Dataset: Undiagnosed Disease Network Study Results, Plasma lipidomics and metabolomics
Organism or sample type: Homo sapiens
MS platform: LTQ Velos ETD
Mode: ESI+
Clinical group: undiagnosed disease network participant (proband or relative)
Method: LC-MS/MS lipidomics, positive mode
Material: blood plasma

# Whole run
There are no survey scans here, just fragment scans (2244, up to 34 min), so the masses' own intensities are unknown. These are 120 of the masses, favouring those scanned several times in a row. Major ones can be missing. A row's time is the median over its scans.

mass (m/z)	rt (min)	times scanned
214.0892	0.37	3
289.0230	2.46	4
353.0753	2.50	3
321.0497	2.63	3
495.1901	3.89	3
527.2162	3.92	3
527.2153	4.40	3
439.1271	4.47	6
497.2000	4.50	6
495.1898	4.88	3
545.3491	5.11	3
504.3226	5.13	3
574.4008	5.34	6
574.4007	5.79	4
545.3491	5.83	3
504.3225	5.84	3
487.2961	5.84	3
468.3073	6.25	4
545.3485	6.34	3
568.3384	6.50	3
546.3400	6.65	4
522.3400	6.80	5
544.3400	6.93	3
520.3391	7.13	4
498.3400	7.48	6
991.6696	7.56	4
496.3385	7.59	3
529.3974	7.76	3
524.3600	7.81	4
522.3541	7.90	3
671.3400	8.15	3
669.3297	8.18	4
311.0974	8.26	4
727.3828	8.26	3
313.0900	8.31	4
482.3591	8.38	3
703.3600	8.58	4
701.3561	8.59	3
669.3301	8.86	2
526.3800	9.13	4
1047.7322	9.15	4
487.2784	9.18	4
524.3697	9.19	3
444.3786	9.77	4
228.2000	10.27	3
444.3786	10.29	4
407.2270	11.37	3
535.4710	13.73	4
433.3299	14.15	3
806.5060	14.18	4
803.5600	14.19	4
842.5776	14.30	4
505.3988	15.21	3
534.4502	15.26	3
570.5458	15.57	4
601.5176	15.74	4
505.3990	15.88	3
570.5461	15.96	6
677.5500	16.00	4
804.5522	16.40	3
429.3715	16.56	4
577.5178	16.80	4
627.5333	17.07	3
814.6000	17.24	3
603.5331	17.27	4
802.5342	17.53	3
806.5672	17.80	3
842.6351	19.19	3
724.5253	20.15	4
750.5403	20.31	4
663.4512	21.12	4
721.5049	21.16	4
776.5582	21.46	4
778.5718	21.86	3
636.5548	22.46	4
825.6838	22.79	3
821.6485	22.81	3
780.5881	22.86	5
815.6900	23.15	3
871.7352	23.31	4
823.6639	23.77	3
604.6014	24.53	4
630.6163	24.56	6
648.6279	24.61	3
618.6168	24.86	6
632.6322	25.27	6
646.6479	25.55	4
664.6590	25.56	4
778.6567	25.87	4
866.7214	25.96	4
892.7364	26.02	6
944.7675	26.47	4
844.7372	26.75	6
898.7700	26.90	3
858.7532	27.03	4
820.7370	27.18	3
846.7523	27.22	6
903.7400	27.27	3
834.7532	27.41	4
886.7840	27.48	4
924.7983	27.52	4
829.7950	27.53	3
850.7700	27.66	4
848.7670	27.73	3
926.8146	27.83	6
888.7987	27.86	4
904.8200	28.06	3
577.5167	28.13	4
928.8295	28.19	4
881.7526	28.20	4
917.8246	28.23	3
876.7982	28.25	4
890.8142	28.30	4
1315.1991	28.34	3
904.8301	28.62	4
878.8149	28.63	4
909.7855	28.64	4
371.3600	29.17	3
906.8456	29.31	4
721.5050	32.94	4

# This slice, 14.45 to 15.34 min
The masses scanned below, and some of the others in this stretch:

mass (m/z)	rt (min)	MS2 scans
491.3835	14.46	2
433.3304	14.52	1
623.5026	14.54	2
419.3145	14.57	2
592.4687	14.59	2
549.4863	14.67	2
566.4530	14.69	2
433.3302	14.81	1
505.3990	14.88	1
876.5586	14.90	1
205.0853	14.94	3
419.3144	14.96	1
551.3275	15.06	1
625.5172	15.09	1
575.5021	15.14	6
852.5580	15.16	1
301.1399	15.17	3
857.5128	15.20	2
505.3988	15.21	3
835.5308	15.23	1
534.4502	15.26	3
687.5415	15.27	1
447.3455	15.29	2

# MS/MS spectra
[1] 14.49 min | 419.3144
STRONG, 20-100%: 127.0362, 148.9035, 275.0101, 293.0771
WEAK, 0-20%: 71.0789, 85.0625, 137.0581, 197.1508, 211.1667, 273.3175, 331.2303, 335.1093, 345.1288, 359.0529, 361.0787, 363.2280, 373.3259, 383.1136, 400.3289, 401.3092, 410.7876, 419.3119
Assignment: Composition C26H43O4+; not identified further. This scan alone may not settle the call. Much of the strong signal is not assigned to this ion.

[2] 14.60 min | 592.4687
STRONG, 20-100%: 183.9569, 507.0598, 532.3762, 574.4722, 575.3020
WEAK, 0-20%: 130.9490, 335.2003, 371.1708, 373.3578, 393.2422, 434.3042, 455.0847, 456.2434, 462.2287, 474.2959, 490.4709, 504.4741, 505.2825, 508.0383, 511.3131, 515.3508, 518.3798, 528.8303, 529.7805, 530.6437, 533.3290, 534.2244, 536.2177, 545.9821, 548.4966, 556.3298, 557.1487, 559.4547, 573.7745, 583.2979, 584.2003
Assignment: Composition C32H67NO6P+; not identified further. This scan alone may not settle the call. Much of the strong signal is not assigned to this ion.

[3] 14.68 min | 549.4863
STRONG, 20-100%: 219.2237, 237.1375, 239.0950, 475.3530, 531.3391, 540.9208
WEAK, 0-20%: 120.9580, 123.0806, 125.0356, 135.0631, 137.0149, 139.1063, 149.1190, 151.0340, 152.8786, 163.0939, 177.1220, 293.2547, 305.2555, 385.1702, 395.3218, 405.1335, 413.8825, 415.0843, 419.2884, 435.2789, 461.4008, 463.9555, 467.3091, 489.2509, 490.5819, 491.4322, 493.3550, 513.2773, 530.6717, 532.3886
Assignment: Composition C35H65O4+; not identified further. This scan alone may not settle the call. Much of the strong signal is not assigned to this ion.

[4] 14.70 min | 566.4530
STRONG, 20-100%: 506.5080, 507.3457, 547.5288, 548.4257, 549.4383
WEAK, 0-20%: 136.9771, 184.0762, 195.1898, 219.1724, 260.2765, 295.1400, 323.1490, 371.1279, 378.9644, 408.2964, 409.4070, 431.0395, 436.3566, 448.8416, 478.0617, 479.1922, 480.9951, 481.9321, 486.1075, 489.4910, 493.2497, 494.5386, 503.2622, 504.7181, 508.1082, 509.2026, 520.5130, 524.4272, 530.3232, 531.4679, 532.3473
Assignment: Composition C30H65NO6P+; not identified further. This scan alone may not settle the call. Much of the strong signal is not assigned to this ion.

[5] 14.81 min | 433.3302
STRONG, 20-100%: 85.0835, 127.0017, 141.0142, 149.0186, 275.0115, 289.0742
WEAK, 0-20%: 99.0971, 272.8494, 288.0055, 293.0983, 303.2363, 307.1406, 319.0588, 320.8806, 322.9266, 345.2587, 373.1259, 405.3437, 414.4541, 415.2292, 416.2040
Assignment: Ion formula probably C27H45O4+. This scan alone may not settle the call. Much of the strong signal is not assigned to this ion.

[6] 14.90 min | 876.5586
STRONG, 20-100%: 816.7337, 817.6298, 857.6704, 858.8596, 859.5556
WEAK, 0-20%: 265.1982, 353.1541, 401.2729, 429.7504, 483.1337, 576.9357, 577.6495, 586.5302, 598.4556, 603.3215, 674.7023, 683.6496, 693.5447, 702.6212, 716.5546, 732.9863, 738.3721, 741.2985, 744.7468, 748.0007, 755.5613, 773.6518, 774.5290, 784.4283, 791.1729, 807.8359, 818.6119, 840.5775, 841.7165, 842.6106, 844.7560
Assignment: Ion formula probably C45H83NO13P+. This scan alone may not settle the call.

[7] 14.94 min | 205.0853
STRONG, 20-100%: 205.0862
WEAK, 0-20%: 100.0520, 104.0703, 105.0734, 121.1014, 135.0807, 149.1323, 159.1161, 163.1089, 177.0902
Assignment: Ion formula probably C12H13O3+.

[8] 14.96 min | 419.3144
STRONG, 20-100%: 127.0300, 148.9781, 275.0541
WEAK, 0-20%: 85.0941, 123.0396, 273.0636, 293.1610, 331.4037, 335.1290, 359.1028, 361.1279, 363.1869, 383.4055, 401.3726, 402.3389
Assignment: Ion formula probably C26H43O4+. This scan alone may not settle the call. Much of the strong signal is not assigned to this ion.

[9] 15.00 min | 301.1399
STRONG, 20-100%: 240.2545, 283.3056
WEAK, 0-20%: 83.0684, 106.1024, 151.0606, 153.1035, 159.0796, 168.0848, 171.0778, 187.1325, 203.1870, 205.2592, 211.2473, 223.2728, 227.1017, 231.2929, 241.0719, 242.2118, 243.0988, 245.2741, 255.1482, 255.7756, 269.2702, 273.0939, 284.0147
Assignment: Composition C16H22NaO4+; not identified further. This ion alone may not settle the call.

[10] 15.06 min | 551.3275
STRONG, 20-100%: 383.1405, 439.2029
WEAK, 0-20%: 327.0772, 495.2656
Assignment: Tentatively bis(2,4-ditert-butylphenyl) phenyl phosphate, CC(C)(C)c1ccc(OP(=O)(Oc2ccccc2)Oc2ccc(C(C)(C)C)cc2C(C)(C)C)c(C(C)(C)C)c1 (C34H47O4P, [M+H]+). Confidence 0.55.
Chance of each structure for C34H47O4P [M+H]+:
  0.55 bis(2,4-ditert-butylphenyl) phenyl phosphate, CC(C)(C)c1ccc(OP(=O)(Oc2ccccc2)Oc2ccc(C(C)(C)C)cc2C(C)(C)C)c(C(C)(C)C)c1
  0.45 not listed
Peak formulas, by exact mass:
  495.2656 C30H40O4P+ (loss of C4H8)
  439.2029 C26H32O4P+
  383.1405 C22H24O4P+

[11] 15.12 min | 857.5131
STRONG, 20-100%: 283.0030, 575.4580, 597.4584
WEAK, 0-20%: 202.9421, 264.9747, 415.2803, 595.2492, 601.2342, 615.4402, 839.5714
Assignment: Composition C43H79NaO13P+; not identified further. This scan alone may not settle the call. Confidence 0.94.
Peak formulas, by exact mass:
  597.4584 C31H65O10+
  575.4580 C36H64O3P+

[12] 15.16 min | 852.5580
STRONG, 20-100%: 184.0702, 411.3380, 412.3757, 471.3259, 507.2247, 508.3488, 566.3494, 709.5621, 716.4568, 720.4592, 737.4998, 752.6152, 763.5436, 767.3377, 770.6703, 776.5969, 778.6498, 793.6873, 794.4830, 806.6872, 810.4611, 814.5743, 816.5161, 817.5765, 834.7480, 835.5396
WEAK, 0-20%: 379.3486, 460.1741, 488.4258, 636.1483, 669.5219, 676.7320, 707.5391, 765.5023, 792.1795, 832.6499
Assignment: Ion formula probably C48H79NNaO10+. This ion alone may not settle the call.

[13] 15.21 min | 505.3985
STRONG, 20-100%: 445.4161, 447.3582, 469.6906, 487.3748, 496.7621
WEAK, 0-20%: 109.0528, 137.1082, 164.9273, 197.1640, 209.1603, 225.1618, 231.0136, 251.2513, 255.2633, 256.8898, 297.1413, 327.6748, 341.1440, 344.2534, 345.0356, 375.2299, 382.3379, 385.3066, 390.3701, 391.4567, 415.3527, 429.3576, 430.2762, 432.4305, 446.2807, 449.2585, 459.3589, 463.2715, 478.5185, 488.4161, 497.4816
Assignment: Ion formula probably C30H53N2O4+. This scan alone may not settle the call. Much of the strong signal is not assigned to this ion.

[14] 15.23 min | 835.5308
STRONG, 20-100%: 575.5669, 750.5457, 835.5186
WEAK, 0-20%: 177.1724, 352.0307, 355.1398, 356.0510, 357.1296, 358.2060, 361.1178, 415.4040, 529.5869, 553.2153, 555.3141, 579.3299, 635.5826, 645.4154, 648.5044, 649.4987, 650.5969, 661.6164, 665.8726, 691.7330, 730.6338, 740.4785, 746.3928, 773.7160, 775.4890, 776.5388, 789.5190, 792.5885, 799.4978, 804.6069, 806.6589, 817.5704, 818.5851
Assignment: Ion formula probably C48H76NaO10+.

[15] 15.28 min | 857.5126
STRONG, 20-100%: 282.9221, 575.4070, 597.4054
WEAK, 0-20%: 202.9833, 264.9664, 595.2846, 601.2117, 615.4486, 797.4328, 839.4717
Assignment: Ion formula probably C43H79NaO13P+. This scan alone may not settle the call.

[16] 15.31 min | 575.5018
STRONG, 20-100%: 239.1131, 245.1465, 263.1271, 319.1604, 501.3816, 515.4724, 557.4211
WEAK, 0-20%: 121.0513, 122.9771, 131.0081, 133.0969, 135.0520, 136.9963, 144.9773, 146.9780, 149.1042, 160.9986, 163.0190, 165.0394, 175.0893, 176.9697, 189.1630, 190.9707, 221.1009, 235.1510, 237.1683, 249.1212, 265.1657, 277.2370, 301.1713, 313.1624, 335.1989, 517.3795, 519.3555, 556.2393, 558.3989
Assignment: Composition C37H67O4+; not identified further. This scan alone may not settle the call.

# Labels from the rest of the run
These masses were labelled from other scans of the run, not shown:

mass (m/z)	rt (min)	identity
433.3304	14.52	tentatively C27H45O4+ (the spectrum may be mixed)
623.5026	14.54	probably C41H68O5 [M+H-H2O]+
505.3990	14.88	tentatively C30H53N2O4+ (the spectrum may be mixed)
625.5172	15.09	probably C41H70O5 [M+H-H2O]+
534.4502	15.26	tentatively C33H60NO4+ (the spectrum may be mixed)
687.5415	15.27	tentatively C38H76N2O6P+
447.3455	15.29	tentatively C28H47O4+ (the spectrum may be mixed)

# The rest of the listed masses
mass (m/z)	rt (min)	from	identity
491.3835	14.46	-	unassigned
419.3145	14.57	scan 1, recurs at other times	probably C26H43O4+ (the spectrum may be mixed) (perhaps background, or a peak's tail)
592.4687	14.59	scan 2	probably C32H67NO6P+ (the spectrum may be mixed)
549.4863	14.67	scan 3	probably C35H65O4+ (the spectrum may be mixed)
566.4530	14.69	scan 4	probably C30H65NO6P+ (the spectrum may be mixed)
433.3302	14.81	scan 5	tentatively C27H45O4+ (the spectrum may be mixed)
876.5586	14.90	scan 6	tentatively C45H83NO13P+
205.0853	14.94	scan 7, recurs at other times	tentatively C12H13O3+ (perhaps background, or a peak's tail)
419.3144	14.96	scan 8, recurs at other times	tentatively C26H43O4+ (the spectrum may be mixed) (perhaps background, or a peak's tail)
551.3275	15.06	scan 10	tentatively bis(2,4-ditert-butylphenyl) phenyl phosphate, C34H47O4P [M+H]+, usually a lab contaminant
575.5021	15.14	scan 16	probably C37H67O4+
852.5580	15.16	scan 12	tentatively C48H79NNaO10+
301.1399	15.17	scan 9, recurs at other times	probably C16H22NaO4+ (perhaps background, or a peak's tail)
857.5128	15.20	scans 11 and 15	probably C43H79NaO13P+
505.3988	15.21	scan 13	tentatively C30H53N2O4+ (the spectrum may be mixed)
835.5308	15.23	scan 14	tentatively C48H76NaO10+